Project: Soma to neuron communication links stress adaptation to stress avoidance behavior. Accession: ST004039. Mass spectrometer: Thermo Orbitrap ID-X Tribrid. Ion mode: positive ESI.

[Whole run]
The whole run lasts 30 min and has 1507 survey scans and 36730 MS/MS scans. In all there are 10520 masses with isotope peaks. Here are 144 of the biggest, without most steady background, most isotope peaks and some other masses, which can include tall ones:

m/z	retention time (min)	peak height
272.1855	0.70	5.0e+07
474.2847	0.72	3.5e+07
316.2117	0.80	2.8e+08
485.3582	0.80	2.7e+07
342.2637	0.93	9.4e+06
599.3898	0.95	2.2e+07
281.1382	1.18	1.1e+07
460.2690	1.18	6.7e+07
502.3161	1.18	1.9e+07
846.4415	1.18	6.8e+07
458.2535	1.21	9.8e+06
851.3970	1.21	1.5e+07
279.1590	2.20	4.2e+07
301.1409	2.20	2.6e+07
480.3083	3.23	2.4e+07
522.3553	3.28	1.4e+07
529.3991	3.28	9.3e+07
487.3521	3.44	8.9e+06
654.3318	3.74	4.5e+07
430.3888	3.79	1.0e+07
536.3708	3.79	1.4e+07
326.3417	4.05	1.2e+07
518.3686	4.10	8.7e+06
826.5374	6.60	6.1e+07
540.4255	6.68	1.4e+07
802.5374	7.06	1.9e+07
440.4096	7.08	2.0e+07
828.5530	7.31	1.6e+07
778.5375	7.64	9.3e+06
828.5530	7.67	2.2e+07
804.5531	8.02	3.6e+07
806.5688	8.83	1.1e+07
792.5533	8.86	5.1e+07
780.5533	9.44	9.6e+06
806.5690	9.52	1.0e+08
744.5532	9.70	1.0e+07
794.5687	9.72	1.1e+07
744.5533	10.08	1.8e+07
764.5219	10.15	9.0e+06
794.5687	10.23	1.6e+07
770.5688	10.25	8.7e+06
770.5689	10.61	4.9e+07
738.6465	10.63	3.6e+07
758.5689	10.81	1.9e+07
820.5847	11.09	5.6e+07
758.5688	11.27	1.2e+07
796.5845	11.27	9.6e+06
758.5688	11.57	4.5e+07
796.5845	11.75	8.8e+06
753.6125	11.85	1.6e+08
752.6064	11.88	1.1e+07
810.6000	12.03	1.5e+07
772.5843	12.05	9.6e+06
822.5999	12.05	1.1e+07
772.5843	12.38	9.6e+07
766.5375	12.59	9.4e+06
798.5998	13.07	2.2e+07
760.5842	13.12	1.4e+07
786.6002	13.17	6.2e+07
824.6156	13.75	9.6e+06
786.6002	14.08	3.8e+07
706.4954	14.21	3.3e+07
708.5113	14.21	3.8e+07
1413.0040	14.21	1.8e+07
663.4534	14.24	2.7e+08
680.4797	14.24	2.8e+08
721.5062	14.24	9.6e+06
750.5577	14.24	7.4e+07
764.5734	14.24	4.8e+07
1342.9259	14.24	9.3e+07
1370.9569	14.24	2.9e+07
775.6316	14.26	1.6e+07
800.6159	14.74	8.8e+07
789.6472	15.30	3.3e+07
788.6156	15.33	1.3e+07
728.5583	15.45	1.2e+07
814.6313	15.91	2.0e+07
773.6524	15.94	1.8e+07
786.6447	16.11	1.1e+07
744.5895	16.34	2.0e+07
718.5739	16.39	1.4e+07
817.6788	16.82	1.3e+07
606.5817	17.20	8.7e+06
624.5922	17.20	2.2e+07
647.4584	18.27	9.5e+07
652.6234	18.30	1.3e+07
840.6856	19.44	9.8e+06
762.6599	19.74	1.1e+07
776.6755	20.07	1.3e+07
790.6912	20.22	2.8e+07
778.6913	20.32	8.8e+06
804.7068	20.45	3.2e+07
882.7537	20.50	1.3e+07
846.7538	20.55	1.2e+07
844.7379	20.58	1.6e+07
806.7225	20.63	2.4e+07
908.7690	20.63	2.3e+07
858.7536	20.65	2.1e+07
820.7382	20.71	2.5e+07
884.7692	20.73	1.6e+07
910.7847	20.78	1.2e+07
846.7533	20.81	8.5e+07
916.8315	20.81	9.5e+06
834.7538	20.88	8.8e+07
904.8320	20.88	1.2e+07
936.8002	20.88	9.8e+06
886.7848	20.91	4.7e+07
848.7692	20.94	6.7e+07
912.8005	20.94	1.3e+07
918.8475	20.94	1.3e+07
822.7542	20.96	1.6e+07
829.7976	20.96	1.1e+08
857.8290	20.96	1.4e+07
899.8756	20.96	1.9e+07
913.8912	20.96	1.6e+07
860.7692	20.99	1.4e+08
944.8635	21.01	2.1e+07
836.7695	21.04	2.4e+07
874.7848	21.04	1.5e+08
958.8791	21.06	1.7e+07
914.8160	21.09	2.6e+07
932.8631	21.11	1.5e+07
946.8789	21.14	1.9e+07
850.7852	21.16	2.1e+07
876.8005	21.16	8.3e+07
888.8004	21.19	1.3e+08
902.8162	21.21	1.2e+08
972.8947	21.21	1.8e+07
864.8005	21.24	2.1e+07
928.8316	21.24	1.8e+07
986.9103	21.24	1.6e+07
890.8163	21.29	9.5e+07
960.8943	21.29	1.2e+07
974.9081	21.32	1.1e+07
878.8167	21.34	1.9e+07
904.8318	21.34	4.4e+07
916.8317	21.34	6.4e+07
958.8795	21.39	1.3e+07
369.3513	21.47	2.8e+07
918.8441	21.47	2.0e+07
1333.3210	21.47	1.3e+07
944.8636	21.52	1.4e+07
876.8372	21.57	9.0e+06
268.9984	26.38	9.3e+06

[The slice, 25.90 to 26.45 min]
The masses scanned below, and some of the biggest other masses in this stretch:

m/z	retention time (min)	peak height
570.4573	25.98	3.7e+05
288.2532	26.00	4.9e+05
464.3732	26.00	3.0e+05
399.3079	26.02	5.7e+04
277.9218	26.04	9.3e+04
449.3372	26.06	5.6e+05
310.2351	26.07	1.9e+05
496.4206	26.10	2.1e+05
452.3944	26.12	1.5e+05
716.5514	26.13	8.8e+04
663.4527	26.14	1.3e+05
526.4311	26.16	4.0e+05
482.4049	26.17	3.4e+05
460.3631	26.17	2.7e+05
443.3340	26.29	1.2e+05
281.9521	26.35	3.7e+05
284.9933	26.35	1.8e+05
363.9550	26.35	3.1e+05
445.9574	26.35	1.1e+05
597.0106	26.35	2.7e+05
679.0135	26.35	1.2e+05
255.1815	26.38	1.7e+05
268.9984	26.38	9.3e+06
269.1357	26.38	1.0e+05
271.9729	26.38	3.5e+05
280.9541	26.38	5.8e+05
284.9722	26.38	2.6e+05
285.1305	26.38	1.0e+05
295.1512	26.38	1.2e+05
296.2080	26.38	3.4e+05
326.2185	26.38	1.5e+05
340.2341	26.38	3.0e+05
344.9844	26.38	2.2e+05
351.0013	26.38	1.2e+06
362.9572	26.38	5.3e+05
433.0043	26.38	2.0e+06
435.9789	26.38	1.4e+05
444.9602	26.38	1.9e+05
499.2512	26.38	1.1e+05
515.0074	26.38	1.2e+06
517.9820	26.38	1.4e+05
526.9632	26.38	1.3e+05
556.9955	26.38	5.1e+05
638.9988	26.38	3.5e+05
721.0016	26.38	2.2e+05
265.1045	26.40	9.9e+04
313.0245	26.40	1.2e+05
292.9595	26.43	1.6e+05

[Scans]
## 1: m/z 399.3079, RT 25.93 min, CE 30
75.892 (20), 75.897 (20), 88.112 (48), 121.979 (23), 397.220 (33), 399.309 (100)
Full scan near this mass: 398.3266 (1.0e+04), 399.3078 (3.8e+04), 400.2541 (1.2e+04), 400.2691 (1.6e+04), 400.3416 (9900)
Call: Composition C21H44NaO5+; not identified further. Another ion of the same compound would help confirm this. Much of the strong signal is not assigned to this ion.

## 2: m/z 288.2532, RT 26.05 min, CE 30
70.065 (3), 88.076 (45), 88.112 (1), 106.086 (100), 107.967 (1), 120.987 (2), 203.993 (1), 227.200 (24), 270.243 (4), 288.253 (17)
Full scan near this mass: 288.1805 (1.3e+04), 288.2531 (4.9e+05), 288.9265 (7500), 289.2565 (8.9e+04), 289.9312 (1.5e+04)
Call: Level 2: Lauryl diethanolamide | C16H33NO3 | [M+H]+ | CCCCCCCCCCCC(=O)N(CCO)CCO Chain isomers are possible.
Fragment ions: 288.253 precursor; 270.243 C16H32NO2+; 227.200 C14H27O2+; 106.086 C4H12NO2+; 88.076 C4H10NO+; 70.065 C4H8N+

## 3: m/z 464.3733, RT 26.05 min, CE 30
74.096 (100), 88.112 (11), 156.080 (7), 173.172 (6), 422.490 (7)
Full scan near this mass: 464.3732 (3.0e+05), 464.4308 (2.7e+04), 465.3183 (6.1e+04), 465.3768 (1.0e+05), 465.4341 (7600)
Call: Composition C28H50NO4+; not identified further.
Fragment ions: 156.080 C11H10N+; 88.112 C5H14N+; 74.096 C4H12N+

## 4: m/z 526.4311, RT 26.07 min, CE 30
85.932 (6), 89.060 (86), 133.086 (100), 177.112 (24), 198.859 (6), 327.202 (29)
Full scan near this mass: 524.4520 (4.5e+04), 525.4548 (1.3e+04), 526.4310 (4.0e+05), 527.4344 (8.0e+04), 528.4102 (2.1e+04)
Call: Likely formula C27H56O8 ([M+NH4]+, ion C27H60NO8+). Class: Organooxygen compounds.
Candidates for C27H56O8 [M+NH4]+, with the chance of each: CCCCCCCCCCCCCOCCOCCOCCOCCOCCOCCOCCO 0.19; CCCCCCCCCCCC(C)OCCOCCOCCOCCOCCOCCOCCO (in silico) 0.10; none of these 0.71

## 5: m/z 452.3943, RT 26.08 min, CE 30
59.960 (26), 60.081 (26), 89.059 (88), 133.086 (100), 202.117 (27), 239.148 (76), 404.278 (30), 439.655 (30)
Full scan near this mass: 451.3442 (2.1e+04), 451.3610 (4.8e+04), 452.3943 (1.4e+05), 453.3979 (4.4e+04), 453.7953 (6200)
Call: Composition C24H54NO6+; not identified further. Class: Organooxygen compounds.
Fragment ions: 239.148 C10H23O6+

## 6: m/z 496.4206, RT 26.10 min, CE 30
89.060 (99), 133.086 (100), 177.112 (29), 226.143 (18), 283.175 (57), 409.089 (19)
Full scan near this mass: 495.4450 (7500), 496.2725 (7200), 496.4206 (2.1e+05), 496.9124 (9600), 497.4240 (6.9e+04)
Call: Likely formula C26H54O7 ([M+NH4]+, ion C26H58NO7+).
Fragment ions: 283.175 C12H27O7+; 226.143 C12H20NO3+

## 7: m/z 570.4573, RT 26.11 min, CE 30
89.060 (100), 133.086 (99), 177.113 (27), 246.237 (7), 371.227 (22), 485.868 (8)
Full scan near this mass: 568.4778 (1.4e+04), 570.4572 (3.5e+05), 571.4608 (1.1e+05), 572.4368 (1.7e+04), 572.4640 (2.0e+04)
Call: Likely formula C29H60O9 ([M+NH4]+, ion C29H64NO9+).
Fragment ions: 371.227 C16H35O9+; 133.086 C6H13O3+; 89.060 C4H9O2+
Candidates for C29H60O9 [M+NH4]+, with the chance of each: CCCCCCCCCCCC(C)OCCOCCOCCOCCOCCOCCOCCOCCO 0.26; CCCCCCCCCCCCCOCCOCCOCCOCCOCCOCCOCCOCCO 0.14; CCCCCCCCCCC(CC)OCCOCCOCCOCCOCCOCCOCCOCCO (in silico) 0.04; CCCCCCC(CCCCCC)OCCOCCOCCOCCOCCOCCOCCOCCO (in silico) 0.03; none of these 0.53

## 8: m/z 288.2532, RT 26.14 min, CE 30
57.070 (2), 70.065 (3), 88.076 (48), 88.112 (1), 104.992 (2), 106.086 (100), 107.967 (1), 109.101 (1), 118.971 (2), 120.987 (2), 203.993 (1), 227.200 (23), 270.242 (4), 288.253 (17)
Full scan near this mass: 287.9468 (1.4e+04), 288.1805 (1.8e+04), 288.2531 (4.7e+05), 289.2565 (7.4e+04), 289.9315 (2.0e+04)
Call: Level 2: Lauryl diethanolamide | C16H33NO3 | [M+H]+ | CCCCCCCCCCCC(=O)N(CCO)CCO Chain, branch and double-bond positions are not determined.
Fragment ions: 288.253 precursor; 270.242 C16H32NO2+; 227.200 C14H27O2+; 106.086 C4H12NO2+; 88.076 C4H10NO+; 70.065 C4H8N+

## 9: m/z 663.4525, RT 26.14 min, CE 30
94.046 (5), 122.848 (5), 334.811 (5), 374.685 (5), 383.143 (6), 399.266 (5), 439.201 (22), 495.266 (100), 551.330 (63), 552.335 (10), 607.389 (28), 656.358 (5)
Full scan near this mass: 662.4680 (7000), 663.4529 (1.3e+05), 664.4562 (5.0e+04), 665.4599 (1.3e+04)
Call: C42H63O4P, seen as [M+H]+. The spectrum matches Tris(2,4-di-tert-butylphenyl)phosphate, CC(C)(C)c1ccc(OP(=O)(Oc2ccc(C(C)(C)C)cc2C(C)(C)C)Oc2ccc(C(C)(C)C)cc2C(C)(C)C)c(C(C)(C)C)c1 (MSI level 2). Isomers are not excluded.
Fragment ions: 607.389 C38H56O4P+; 495.266 C30H40O4P+

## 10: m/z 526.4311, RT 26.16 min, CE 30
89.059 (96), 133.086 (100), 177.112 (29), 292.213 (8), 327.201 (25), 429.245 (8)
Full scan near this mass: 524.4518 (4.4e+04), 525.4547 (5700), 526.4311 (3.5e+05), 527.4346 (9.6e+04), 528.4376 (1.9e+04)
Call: Likely formula C27H56O8 ([M+NH4]+, ion C27H60NO8+).
Fragment ions: 327.201 C14H31O8+
Candidates for C27H56O8 [M+NH4]+, with the chance of each: CCCCCCCCCCCCCOCCOCCOCCOCCOCCOCCOCCO 0.19; CCCCCCCCCCCC(C)OCCOCCOCCOCCOCCOCCOCCO (in silico) 0.10; none of these 0.71

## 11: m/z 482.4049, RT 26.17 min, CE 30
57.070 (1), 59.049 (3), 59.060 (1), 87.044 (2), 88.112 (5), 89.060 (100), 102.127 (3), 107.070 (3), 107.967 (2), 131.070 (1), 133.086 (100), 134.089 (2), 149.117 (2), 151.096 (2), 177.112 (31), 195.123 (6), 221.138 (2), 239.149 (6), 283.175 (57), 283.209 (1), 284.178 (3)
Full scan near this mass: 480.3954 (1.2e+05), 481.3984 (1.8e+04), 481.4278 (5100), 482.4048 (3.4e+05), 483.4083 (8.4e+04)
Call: Likely formula C25H52O7 ([M+NH4]+, ion C25H56NO7+).
Fragment ions: 283.175 C12H27O7+; 239.149 C10H23O6+; 195.123 C8H19O5+
Candidates for C25H52O7 [M+NH4]+, with the chance of each: CCCCCCCCCCCCCOCCOCCOCCOCCOCCOCCO 0.28; CCCCCCCCCCCC(C)OCCOCCOCCOCCOCCOCCO (in silico) 0.06; none of these 0.66

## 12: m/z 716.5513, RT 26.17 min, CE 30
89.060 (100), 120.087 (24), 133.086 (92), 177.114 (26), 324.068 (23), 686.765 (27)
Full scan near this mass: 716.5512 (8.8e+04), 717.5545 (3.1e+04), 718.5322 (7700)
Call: Composition C36H78NO12+; not identified further. Class: Organooxygen compounds.
Fragment ions: 177.114 C11H15NO+•; 133.086 C6H13O3+; 89.060 C4H9O2+

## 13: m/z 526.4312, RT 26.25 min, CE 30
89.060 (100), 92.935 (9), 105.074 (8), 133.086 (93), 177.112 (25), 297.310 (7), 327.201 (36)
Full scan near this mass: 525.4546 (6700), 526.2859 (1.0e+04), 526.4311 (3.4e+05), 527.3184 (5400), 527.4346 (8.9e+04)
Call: Likely formula C27H56O8 ([M+NH4]+, ion C27H60NO8+). Class: Organooxygen compounds.
Fragment ions: 327.201 C14H31O8+
Candidates for C27H56O8 [M+NH4]+, with the chance of each: CCCCCCCCCCCCCOCCOCCOCCOCCOCCOCCOCCO 0.19; CCCCCCCCCCCC(C)OCCOCCOCCOCCOCCOCCOCCO (in silico) 0.10; none of these 0.71

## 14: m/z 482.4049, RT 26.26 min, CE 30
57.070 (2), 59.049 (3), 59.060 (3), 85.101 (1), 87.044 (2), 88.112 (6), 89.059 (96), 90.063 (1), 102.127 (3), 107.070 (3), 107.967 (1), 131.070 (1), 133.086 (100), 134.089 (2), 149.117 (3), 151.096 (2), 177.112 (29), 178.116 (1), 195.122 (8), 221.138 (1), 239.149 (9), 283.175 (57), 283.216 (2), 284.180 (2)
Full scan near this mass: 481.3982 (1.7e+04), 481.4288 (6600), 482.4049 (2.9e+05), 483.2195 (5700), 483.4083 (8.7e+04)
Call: Likely formula C25H52O7 ([M+NH4]+, ion C25H56NO7+).
Fragment ions: 283.175 C12H27O7+; 239.149 C10H23O6+; 195.122 C8H19O5+
Candidates for C25H52O7 [M+NH4]+, with the chance of each: CCCCCCCCCCCCCOCCOCCOCCOCCOCCOCCO 0.28; CCCCCCCCCCCC(C)OCCOCCOCCOCCOCCOCCO (in silico) 0.06; none of these 0.66

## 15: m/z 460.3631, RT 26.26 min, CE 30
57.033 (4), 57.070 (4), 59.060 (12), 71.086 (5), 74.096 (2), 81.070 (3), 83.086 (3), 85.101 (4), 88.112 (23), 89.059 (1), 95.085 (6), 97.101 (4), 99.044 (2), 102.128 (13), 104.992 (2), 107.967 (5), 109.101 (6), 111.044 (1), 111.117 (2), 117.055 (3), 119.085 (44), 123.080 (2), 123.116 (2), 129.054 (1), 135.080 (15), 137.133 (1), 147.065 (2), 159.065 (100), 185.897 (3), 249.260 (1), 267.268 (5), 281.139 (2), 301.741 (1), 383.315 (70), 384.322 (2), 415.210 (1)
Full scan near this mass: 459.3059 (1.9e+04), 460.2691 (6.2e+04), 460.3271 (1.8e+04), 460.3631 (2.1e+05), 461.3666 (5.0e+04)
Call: Composition C25H50NO6+; not identified further.
Fragment ions: 383.315 C23H43O4+; 267.268 C18H35O+; 159.065 C7H11O4+; 135.080 C9H11O+; 119.085 C9H11+; 109.101 C8H13+; 95.085 C7H11+; 71.086 C5H11+; 57.070 C4H9+

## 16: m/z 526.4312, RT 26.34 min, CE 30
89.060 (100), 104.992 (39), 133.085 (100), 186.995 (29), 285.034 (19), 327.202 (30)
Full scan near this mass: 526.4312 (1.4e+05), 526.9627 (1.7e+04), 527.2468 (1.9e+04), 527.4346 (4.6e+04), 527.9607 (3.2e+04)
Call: Ion formula probably C27H60NO8+.
Candidates for C27H56O8 [M+NH4]+, with the chance of each: CCCCCCCCCCCCCOCCOCCOCCOCCOCCOCCOCCO 0.42; none of these 0.58

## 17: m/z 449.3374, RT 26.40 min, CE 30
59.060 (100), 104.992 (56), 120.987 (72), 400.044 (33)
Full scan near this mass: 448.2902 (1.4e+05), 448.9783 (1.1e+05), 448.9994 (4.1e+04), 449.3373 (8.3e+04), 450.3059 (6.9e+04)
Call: Ion formula probably C26H45N2O4+. This scan alone may not settle the call. The spectrum may be mixed.
Fragment ions: 59.060 C2H7N2+

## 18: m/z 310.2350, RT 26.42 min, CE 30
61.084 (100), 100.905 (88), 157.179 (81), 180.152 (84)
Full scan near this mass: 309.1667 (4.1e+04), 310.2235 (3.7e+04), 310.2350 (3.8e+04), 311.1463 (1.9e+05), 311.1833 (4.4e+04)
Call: Composition C16H33NNaO3+; not identified further. Another ion of the same compound would help confirm this. Much of the strong signal is not assigned to this ion. The spectrum may be mixed.

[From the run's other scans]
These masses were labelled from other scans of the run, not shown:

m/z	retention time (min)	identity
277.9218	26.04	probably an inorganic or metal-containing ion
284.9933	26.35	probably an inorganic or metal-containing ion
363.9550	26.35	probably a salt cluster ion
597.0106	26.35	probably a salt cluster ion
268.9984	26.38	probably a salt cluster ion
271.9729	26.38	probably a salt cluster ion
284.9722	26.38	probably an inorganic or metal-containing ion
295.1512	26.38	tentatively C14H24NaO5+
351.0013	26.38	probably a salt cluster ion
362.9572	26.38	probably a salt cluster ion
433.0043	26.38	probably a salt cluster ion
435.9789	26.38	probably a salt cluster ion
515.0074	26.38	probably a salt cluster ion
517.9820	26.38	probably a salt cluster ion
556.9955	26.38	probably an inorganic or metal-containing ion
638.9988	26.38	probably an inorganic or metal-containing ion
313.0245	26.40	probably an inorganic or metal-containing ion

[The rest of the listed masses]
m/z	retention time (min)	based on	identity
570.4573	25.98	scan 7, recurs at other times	probably C29H60O9 [M+NH4]+ (perhaps background, or a peak's tail)
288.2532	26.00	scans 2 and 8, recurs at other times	putatively Lauryl diethanolamide or an isomer, C16H33NO3 [M+H]+, usually a lab contaminant (perhaps background, or a peak's tail)
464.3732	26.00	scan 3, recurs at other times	C28H50NO4+ (perhaps background, or a peak's tail)
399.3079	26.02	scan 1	probably C21H44NaO5+ (the spectrum may be mixed)
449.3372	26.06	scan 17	tentatively C26H45N2O4+ (the spectrum may be mixed)
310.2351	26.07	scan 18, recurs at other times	probably C16H33NNaO3+ (the spectrum may be mixed) (perhaps background, or a peak's tail)
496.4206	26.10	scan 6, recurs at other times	probably C26H54O7 [M+NH4]+ (perhaps background, or a peak's tail)
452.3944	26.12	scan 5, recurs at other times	C24H54NO6+ (perhaps background, or a peak's tail)
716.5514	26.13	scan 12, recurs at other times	C36H78NO12+ (perhaps background, or a peak's tail)
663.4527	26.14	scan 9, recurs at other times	putatively Tris(2,4-di-tert-butylphenyl)phosphate, C42H63O4P [M+H]+, usually a lab contaminant (perhaps background, or a peak's tail)
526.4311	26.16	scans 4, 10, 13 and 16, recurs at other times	probably C27H56O8 [M+NH4]+ (perhaps background, or a peak's tail)
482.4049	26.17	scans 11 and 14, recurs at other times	probably C25H52O7 [M+NH4]+ (perhaps background, or a peak's tail)
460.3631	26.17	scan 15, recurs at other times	C25H50NO6+ (perhaps background, or a peak's tail)
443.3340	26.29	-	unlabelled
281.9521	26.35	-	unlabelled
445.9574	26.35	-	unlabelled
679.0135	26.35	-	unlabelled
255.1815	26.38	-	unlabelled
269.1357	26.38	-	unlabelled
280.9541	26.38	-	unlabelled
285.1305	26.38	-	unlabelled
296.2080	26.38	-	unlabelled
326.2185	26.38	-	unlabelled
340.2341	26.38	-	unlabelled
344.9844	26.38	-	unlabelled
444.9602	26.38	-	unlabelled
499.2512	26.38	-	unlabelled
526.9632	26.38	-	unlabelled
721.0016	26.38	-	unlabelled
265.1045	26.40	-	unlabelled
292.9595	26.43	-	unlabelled